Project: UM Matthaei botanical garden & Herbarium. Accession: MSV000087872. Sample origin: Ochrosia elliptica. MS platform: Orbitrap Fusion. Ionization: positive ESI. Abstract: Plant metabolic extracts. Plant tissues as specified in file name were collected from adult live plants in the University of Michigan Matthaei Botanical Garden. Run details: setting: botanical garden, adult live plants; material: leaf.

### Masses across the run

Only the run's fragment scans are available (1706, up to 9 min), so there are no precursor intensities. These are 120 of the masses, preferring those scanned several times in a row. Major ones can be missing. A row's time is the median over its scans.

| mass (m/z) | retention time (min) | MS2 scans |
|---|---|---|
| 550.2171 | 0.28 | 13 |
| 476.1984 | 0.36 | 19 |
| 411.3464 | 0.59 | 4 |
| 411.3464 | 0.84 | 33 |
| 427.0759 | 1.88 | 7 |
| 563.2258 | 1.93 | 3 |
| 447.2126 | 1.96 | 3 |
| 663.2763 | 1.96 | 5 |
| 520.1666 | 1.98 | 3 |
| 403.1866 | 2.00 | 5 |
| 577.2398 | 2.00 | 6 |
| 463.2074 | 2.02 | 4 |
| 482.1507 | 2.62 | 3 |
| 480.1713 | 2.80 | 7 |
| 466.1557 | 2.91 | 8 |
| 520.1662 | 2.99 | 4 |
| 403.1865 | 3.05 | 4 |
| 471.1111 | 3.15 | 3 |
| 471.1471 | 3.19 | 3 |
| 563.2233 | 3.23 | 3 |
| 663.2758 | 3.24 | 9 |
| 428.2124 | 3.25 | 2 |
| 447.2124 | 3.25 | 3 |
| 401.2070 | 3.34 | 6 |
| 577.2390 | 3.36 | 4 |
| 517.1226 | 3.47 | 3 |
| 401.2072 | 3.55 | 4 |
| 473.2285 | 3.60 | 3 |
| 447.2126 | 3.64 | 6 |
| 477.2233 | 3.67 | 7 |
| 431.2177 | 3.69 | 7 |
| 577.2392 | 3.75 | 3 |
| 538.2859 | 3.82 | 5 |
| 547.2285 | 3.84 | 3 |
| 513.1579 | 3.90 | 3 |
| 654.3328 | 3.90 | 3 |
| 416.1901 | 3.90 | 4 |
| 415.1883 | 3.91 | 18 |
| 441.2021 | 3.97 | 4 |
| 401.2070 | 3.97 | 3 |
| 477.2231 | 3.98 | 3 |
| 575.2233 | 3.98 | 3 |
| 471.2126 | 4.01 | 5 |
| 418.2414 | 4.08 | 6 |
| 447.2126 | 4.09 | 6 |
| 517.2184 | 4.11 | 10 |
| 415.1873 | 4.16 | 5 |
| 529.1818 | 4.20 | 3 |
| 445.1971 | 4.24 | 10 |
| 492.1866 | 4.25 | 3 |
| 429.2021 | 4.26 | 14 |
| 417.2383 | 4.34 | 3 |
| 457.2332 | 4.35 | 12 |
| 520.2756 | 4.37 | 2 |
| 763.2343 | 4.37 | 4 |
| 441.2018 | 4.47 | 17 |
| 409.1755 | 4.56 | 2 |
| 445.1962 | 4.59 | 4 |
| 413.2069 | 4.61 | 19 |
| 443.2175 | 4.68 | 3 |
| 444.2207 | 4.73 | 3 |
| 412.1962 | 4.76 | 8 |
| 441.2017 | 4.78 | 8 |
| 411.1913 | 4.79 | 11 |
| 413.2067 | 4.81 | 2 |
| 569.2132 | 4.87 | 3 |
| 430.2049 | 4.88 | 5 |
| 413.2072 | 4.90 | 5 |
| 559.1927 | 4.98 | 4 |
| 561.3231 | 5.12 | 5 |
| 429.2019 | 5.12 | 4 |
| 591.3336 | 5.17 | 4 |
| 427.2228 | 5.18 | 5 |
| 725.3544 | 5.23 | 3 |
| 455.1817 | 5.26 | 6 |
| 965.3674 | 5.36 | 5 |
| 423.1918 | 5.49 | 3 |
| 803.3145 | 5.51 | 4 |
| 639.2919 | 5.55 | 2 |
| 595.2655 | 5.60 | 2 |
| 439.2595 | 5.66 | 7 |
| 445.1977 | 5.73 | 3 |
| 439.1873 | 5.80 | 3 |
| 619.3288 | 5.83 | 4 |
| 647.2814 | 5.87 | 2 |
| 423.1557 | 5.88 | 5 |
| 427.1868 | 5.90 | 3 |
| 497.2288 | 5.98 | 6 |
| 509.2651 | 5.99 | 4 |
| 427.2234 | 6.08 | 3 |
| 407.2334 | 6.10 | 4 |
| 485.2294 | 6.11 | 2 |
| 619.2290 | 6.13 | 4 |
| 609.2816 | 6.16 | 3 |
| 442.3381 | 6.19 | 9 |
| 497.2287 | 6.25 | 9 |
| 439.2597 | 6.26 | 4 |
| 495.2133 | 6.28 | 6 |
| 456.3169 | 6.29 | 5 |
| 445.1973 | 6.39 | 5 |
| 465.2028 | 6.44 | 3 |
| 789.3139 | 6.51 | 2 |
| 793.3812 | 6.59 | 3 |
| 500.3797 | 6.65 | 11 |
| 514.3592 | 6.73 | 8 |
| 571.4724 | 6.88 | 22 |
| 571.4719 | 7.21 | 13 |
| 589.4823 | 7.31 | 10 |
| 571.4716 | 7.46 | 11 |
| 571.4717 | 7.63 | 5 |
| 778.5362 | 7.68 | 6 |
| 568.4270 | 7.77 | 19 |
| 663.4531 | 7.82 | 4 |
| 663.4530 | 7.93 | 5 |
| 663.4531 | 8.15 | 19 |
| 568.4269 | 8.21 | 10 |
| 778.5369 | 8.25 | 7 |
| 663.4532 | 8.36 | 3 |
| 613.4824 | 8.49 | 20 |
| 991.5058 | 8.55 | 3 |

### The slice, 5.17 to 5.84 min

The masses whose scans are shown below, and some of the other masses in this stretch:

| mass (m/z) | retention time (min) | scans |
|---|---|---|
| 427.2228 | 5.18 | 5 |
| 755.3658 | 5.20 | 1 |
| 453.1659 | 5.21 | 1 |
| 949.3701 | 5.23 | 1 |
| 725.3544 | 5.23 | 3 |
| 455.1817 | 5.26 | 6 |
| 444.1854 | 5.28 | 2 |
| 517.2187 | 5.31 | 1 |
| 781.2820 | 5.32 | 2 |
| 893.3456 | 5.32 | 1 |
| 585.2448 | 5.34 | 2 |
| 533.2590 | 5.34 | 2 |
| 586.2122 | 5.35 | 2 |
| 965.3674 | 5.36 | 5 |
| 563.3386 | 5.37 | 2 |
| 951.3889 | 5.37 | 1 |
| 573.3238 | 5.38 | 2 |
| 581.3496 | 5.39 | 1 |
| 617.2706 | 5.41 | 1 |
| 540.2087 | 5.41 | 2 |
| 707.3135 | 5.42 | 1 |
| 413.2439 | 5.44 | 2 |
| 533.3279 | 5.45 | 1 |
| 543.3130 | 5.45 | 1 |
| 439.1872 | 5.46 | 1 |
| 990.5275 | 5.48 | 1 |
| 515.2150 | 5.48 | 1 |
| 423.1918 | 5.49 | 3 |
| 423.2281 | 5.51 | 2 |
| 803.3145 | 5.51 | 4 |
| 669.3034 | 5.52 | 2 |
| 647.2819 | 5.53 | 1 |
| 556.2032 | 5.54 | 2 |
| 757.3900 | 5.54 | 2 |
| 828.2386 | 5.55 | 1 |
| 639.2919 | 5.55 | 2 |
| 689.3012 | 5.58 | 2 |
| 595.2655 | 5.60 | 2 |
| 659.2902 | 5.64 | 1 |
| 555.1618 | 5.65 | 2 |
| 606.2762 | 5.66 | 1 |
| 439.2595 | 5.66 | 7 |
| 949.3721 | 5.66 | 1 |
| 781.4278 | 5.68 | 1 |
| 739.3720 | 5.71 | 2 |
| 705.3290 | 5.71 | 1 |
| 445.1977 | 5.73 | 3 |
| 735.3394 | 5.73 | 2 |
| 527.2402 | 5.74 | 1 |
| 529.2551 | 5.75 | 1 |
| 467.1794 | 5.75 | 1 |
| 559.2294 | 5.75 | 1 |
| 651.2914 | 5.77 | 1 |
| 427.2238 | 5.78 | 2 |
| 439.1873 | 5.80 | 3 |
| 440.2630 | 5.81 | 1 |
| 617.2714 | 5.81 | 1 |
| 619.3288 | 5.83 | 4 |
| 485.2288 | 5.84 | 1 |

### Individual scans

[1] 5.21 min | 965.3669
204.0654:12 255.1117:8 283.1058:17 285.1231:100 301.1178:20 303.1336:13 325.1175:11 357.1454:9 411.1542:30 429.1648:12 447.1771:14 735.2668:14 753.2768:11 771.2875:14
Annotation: Ion formula probably C50H58N2NaO16+. Another ion of the same compound would help confirm this. Confidence 0.58.
Annotated peaks: 204.0654 = C11H10NO3+; 283.1058 = C14H16N2NaO3+; 285.1231 = C16H17N2O3+; 303.1336 = C16H19N2O4+

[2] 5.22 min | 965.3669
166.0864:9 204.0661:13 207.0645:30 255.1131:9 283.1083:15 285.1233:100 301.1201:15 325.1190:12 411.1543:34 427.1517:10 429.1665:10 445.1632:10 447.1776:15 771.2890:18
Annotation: Ion formula probably C46H61O22+. Another ion of the same compound would help confirm this. Some main peaks are unassigned, so the spectrum may be mixed.

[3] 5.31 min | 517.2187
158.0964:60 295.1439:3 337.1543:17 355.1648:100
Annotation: Ion formula probably C26H33N2O9+. Confidence 0.88.
Annotated peaks: 158.0964 = C11H12N+; 337.1543 = C20H21N2O3+ (loss of C6H12O6); 355.1648 = C20H23N2O4+ (loss of C6H10O5)

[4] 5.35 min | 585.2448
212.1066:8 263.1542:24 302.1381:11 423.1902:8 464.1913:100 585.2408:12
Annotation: Tentative formulas, best first: C30H37N2O10+ 0.13. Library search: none.

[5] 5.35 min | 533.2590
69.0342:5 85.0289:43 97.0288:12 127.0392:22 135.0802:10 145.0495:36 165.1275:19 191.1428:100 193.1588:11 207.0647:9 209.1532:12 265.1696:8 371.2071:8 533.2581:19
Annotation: Ion formula C25H41O12+; adduct and structure open. Confidence 0.98.
Annotated peaks: 69.0342 = C4H5O+; 85.0289 = C4H5O2+; 97.0288 = C5H5O2+; 127.0392 = C6H7O3+; 135.0802 = C9H11O+; 145.0495 = C6H9O4+; 165.1275 = C11H17O+; 191.1428 = C13H19O+; 193.1588 = C13H21O+; 207.0647 = C11H11O4+; 209.1532 = C13H21O2+; 371.2071 = C19H31O7+ (loss of C6H10O5); 533.2581 = C25H41O12+ (precursor)

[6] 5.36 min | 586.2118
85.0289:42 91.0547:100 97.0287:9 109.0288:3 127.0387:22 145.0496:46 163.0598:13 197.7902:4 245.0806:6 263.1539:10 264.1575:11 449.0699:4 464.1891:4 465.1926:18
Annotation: C26H36NO14+; most likely C26H32O14 as [M+NH4]+. No structure assigned. Confidence 0.97.
Annotated peaks: 85.0289 = C4H5O2+; 91.0547 = C7H7+; 97.0287 = C5H5O2+; 127.0387 = C6H7O3+; 145.0496 = C6H9O4+; 163.0598 = C6H11O5+; 245.0806 = C14H13O4+

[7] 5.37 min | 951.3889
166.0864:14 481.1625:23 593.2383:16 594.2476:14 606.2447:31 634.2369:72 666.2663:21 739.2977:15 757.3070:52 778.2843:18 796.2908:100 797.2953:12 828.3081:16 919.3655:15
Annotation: Ion formula probably C47H59N4O17+. Another ion of the same compound would help confirm this. Confidence 0.64.
Annotated peaks: 166.0864 = C9H12NO2+; 606.2447 = C32H36N3O9+; 666.2663 = C34H40N3O11+; 796.2908 = C39H46N3O15+ (loss of C8H13NO2); 828.3081 = C41H50NO17+ (loss of C6H9N3); 919.3655 = C46H55N4O16+ (loss of CH4O)

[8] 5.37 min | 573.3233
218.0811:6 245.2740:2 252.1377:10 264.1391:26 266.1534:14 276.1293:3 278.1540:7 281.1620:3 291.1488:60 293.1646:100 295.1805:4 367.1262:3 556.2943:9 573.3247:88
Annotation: Ion formula probably C29H49O11+. A better scan would help confirm this. Some main peaks are unassigned, so the spectrum may be mixed.

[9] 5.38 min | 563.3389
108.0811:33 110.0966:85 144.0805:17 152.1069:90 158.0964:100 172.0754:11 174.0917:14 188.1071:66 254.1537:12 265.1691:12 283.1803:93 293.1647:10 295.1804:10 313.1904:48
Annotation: Small ions: 158.0964 C11H12N+, 144.0805 C10H10N+, 110.0966 C7H12N+, 108.0811 C7H10N+. Formula: undetermined. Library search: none.

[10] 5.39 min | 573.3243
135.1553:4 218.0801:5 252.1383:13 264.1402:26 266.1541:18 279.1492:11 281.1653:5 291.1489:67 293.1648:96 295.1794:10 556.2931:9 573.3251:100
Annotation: Ion formula probably C29H49O11+. A better scan would help confirm this. Some main peaks are unassigned, so the spectrum may be mixed.

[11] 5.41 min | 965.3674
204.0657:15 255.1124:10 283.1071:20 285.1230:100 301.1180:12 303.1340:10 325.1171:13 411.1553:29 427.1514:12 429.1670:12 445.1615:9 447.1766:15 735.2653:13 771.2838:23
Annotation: Ion formula probably C46H61O22+. Another ion of the same compound would help confirm this. Some main peaks are unassigned, so the spectrum may be mixed.

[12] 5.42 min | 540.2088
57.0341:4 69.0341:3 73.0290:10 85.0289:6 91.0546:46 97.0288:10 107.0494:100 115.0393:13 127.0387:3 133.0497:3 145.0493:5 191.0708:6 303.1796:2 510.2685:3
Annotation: C25H34NO12+; most likely C25H30O12 as [M+NH4]+. No structure assigned. Confidence 0.98.
Annotated peaks: 57.0341 = C3H5O+; 73.0290 = C3H5O2+; 85.0289 = C4H5O2+; 91.0546 = C7H7+; 97.0288 = C5H5O2+; 107.0494 = C7H7O+; 115.0393 = C5H7O3+; 145.0493 = C6H9O4+; 191.0708 = C11H11O3+

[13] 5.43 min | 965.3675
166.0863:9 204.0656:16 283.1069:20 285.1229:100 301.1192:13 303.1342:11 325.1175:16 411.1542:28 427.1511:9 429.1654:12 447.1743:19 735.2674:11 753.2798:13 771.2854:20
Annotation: Ion formula probably C46H61O22+. Another ion of the same compound would help confirm this. Some main peaks are unassigned, so the spectrum may be mixed.

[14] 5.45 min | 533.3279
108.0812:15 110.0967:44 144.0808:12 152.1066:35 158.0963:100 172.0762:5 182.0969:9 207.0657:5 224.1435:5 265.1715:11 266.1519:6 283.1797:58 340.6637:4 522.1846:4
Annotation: Small ions: 158.0963 C11H12N+, 144.0808 C10H10N+, 110.0967 C7H12N+, 108.0812 C7H10N+. Tentative formulas, best first: C22H49N2O12+ 0.10. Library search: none.

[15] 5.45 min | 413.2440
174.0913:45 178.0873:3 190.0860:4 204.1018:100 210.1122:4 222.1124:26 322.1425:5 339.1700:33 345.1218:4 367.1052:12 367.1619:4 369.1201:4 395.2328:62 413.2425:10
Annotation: C24H33N2O4+; most likely C24H32N2O4 as [M+H]+. No structure assigned. Confidence 0.90.
Annotated peaks: 174.0913 = C11H12NO+; 204.1018 = C12H14NO2+; 222.1124 = C12H16NO3+ (loss of C12H17NO); 339.1700 = C20H23N2O3+ (loss of C4H10O); 395.2328 = C24H31N2O3+ (loss of H2O); 413.2425 = C24H33N2O4+ (precursor)

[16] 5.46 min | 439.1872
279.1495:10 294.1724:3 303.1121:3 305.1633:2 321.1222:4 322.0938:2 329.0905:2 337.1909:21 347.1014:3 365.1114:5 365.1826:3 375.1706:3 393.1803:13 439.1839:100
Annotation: Mass differences fit CH2O2 + H2O to 375.1706. Tentative formulas, best first: C24H27N2O6+ 0.86. The first would be C24H26N2O6 as [M+H]+. Assuming C24H27N2O6+: assigned ions: 393.1803 C23H25N2O4+, 375.1706 C23H23N2O3+, 337.1909 C21H25N2O2+, 321.1222 C19H17N2O3+, 303.1121 C19H15N2O2+, 279.1495 C18H19N2O+. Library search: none.

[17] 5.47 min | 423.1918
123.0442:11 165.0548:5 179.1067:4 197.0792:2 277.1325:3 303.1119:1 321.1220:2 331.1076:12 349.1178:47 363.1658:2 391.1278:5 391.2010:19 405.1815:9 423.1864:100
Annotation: Mass differences fit H2O to 405.1815. Small ions: 123.0442 C7H7O2+. Formula: undetermined. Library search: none.

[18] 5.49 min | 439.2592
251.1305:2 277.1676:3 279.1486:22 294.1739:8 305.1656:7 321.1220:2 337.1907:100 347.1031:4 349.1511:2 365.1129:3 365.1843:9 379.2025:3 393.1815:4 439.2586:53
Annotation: C26H35N2O4+; most likely C26H34N2O4 as [M+H]+. No structure assigned. Confidence 0.86.
Annotated peaks: 279.1486 = C18H19N2O+ (loss of C8H16O3); 305.1656 = C20H21N2O+ (loss of C6H14O3); 337.1907 = C21H25N2O2+ (loss of C5H10O2); 439.2586 = C26H35N2O4+ (precursor)
Candidates for C26H34N2O4 [M+H]+, with the chance of each: COC(=O)C1=C2Nc3ccccc3C23CCN2CCCC(C(C)OC(=O)CC(C)C)(C1)C23 0.40; CCC(C)C(=O)OC(C)C12CCCN3CCC4(C(=C(C(=O)OC)C1)Nc1ccccc14)C32 (in silico) 0.03; none of these 0.57

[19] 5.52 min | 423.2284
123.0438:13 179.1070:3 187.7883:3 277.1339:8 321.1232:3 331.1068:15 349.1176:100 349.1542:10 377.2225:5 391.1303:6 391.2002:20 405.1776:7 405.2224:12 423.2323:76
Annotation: Ion formula probably C25H31N2O4+. A better scan would help confirm this.

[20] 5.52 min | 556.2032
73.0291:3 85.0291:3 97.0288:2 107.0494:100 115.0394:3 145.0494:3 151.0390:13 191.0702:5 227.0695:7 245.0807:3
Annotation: C25H34NO13+; most likely C25H30O13 as [M+NH4]+. No structure assigned. Confidence 0.98.
Annotated peaks: 107.0494 = C7H7O+; 151.0390 = C8H7O3+; 191.0702 = C11H11O3+; 227.0695 = C14H11O3+

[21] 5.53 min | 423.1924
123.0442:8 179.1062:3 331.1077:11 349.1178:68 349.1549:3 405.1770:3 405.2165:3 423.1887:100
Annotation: Small ions: 123.0442 C7H7O2+. Tentative formulas, best first: C24H27N2O5+ 0.38. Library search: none.

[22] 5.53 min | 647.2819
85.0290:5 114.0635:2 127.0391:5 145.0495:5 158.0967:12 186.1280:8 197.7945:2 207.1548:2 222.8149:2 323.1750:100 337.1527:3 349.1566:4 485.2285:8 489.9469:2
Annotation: Mass differences fit C12H20O10 to 323.1750. Small ions: 158.0967 C11H12N+, 127.0391 C6H7O3+. Tentative formulas, best first: C32H43N2O12+ 0.13. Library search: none.

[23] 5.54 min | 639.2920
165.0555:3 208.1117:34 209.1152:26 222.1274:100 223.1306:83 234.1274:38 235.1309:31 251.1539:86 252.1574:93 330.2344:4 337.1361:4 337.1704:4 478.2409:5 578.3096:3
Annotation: Ion formula probably C32H45O13+. What was isolated is the M+2 isotope of that ion.

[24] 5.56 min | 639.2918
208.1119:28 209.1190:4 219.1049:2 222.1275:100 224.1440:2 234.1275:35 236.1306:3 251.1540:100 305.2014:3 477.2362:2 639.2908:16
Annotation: Ion formula probably C32H45O13+. What was isolated is the M+2 isotope of that ion.

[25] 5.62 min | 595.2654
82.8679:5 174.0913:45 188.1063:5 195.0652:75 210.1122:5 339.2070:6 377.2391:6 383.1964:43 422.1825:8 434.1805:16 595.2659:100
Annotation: Tentatively COC(=O)C1C(O)C(OC(=O)c2cc(OC)c(OC)c(OC)c2)CC2CN3CCc4c([nH]c5cc(OC)ccc45)C3CC21 or a related isomer (C32H38N2O9, [M+H]+). Confidence 0.52.
Annotated peaks: 174.0913 = C11H12NO+; 188.1063 = C12H14NO+; 195.0652 = C10H11O4+; 210.1122 = C11H16NO3+; 339.2070 = C21H27N2O2+; 383.1964 = C22H27N2O4+; 422.1825 = C21H28NO8+ (loss of C11H11NO); 434.1805 = C22H28NO8+ (loss of C10H11NO); 595.2659 = C32H39N2O9+ (precursor)
Candidates for C32H38N2O9 [M+H]+, with the chance of each: COC(=O)C1C(O)C(OC(=O)c2cc(OC)c(OC)c(OC)c2)CC2CN3CCc4c([nH]c5cc(OC)ccc45)C3CC21 0.28; COC(=O)C1C2CC3c4[nH]c5cc(OC)ccc5c4CCN3CC2CC(O)C1OC(=O)c1cc(OC)c(OC)c(OC)c1 0.03; none of these 0.69

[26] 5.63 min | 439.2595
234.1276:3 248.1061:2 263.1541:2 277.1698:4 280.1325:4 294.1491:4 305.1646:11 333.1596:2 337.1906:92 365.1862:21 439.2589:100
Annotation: Tentatively COC(=O)C1=C2Nc3ccccc3C23CCN2CCCC(C(C)OC(=O)CC(C)C)(C1)C23 or a related isomer (C26H34N2O4, [M+H]+). Confidence 0.51.
Annotated peaks: 280.1325 = C18H18NO2+ (loss of C8H17NO2); 305.1646 = C20H21N2O+ (loss of C6H14O3); 337.1906 = C21H25N2O2+ (loss of C5H10O2); 365.1862 = C22H25N2O3+ (loss of C4H10O); 439.2589 = C26H35N2O4+ (precursor)
Candidates for C26H34N2O4 [M+H]+, with the chance of each: COC(=O)C1=C2Nc3ccccc3C23CCN2CCCC(C(C)OC(=O)CC(C)C)(C1)C23 0.40; CCC(C)C(=O)OC(C)C12CCCN3CCC4(C(=C(C(=O)OC)C1)Nc1ccccc14)C32 (in silico) 0.03; none of these 0.57

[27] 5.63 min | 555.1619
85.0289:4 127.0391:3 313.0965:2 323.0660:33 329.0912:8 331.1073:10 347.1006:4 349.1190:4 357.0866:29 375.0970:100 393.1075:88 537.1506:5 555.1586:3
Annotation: Mass differences fit C6H10O5 to 393.1075, C6H12O6 to 375.0970. Tentative formulas, best first: C27H27N2O11+ 0.25. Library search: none.

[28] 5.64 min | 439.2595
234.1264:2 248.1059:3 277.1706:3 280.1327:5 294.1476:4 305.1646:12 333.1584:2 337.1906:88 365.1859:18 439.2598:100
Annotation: Tentatively COC(=O)C1=C2Nc3ccccc3C23CCN2CCCC(C(C)OC(=O)CC(C)C)(C1)C23 or a related isomer (C26H34N2O4, [M+H]+). Confidence 0.51.
Annotated peaks: 280.1327 = C18H18NO2+ (loss of C8H17NO2); 294.1476 = C19H20NO2+ (loss of C7H15NO2); 305.1646 = C20H21N2O+ (loss of C6H14O3); 337.1906 = C21H25N2O2+ (loss of C5H10O2); 365.1859 = C22H25N2O3+ (loss of C4H10O); 439.2598 = C26H35N2O4+ (precursor)
Candidates for C26H34N2O4 [M+H]+, with the chance of each: COC(=O)C1=C2Nc3ccccc3C23CCN2CCCC(C(C)OC(=O)CC(C)C)(C1)C23 0.40; CCC(C)C(=O)OC(C)C12CCCN3CCC4(C(=C(C(=O)OC)C1)Nc1ccccc14)C32 (in silico) 0.03; none of these 0.57

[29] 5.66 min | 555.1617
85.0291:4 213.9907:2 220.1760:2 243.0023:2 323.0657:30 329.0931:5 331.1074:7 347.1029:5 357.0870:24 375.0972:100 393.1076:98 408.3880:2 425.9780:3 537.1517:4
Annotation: Mass differences fit C6H10O5 to 393.1076, C6H12O6 to 375.0972. Tentative formulas, best first: C27H27N2O11+ 0.33. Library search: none.

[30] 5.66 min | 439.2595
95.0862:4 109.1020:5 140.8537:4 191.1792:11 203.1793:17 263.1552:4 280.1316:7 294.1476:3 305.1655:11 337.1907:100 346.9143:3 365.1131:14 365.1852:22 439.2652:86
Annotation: Tentative formulas, best first: C26H35N2O4+ 0.60. The first would be C26H34N2O4 as [M+H]+. Assuming C26H35N2O4+: fragment formulas: 365.1852 C22H25N2O3+, 337.1907 C21H25N2O2+, 305.1655 C20H21N2O+, 203.1793 C15H23+, 191.1792 C14H23+, 109.1020 C8H13+. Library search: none.

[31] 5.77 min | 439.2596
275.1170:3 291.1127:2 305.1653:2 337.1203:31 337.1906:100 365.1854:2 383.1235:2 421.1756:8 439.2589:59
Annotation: Tentatively COC(=O)C1=C2Nc3ccccc3C23CCN2CCCC(C(C)OC(=O)CC(C)C)(C1)C23 or a related isomer (C26H34N2O4, [M+H]+). Confidence 0.50.
Annotated peaks: 337.1906 = C21H25N2O2+ (loss of C5H10O2); 439.2589 = C26H35N2O4+ (precursor)
Candidates for C26H34N2O4 [M+H]+, with the chance of each: COC(=O)C1=C2Nc3ccccc3C23CCN2CCCC(C(C)OC(=O)CC(C)C)(C1)C23 0.40; CCC(C)C(=O)OC(C)C12CCCN3CCC4(C(=C(C(=O)OC)C1)Nc1ccccc14)C32 (in silico) 0.03; none of these 0.57

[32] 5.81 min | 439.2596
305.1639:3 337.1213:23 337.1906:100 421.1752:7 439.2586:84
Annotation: Tentatively COC(=O)C1=C2Nc3ccccc3C23CCN2CCCC(C(C)OC(=O)CC(C)C)(C1)C23 or a related isomer (C26H34N2O4, [M+H]+). Confidence 0.51.
Annotated peaks: 337.1906 = C21H25N2O2+ (loss of C5H10O2); 439.2586 = C26H35N2O4+ (precursor)
Candidates for C26H34N2O4 [M+H]+, with the chance of each: COC(=O)C1=C2Nc3ccccc3C23CCN2CCCC(C(C)OC(=O)CC(C)C)(C1)C23 0.40; CCC(C)C(=O)OC(C)C12CCCN3CCC4(C(=C(C(=O)OC)C1)Nc1ccccc14)C32 (in silico) 0.03; none of these 0.57

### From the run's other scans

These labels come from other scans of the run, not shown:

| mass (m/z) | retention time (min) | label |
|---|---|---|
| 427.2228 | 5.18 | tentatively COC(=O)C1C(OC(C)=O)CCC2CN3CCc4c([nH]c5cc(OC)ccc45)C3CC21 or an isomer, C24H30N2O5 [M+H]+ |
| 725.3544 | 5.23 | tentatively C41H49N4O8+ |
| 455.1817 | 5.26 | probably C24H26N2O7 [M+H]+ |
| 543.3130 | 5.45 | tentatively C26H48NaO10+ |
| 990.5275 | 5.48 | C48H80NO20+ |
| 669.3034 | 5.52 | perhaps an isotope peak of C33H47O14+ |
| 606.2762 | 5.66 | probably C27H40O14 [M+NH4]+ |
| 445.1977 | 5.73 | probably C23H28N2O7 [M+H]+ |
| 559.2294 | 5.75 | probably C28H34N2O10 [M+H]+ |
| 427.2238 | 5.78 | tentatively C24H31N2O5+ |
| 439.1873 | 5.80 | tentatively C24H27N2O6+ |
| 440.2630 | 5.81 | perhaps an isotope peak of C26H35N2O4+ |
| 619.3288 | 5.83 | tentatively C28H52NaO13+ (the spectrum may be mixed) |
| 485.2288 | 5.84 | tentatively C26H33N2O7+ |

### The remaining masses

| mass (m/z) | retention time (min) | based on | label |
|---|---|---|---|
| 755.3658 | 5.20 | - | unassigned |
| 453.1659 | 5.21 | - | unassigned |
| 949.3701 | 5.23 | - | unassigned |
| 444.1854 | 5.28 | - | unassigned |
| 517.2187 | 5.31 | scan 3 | tentatively C26H33N2O9+ |
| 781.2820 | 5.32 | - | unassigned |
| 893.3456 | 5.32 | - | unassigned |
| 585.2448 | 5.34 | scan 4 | unassigned |
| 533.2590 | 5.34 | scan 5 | C25H41O12+ |
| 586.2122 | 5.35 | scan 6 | probably C26H32O14 [M+NH4]+ |
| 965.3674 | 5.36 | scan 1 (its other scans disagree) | tentatively C50H58N2NaO16+ |
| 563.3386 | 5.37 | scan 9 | unassigned |
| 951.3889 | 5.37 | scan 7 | tentatively C47H59N4O17+ |
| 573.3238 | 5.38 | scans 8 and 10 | tentatively C29H49O11+ (the spectrum may be mixed) |
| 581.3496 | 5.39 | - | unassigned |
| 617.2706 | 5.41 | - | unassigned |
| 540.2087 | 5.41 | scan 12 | probably C25H30O12 [M+NH4]+ |
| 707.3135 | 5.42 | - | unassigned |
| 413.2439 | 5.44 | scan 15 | probably C24H32N2O4 [M+H]+ |
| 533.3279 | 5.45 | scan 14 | unassigned |
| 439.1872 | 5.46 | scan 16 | unassigned |
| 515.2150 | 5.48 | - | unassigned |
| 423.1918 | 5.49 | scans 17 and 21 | unassigned |
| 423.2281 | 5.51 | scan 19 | tentatively C25H31N2O4+ |
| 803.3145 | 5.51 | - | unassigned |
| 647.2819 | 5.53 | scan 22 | unassigned |
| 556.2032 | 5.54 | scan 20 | probably C25H30O13 [M+NH4]+ |
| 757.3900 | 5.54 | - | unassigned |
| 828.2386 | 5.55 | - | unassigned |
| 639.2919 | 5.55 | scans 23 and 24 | perhaps an isotope peak of C32H45O13+ |
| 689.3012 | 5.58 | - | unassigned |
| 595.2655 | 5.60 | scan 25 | tentatively COC(=O)C1C(O)C(OC(=O)c2cc(OC)c(OC)c(OC)c2)CC2CN3CCc4c([nH]c5cc(OC)ccc45)C3CC21 or an isomer, C32H38N2O9 [M+H]+ |
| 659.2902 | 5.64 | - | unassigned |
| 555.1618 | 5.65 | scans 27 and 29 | unassigned |
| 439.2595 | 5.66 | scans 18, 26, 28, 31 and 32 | tentatively COC(=O)C1=C2Nc3ccccc3C23CCN2CCCC(C(C)OC(=O)CC(C)C)(C1)C23 or an isomer, C26H34N2O4 [M+H]+ |
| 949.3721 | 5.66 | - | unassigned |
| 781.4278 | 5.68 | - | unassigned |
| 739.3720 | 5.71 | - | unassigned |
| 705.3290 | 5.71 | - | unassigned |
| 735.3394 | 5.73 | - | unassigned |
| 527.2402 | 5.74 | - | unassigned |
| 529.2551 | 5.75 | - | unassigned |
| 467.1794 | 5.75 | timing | probably [M+Na]+ of the molecule that gives 445.1977 (C23H28N2O7) |
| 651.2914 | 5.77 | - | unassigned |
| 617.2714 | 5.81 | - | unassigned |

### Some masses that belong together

- At 5.73 min, 2 masses probably come from one molecule, C23H28N2O7: 445.1977 [M+H]+ and 467.1794 [M+Na]+.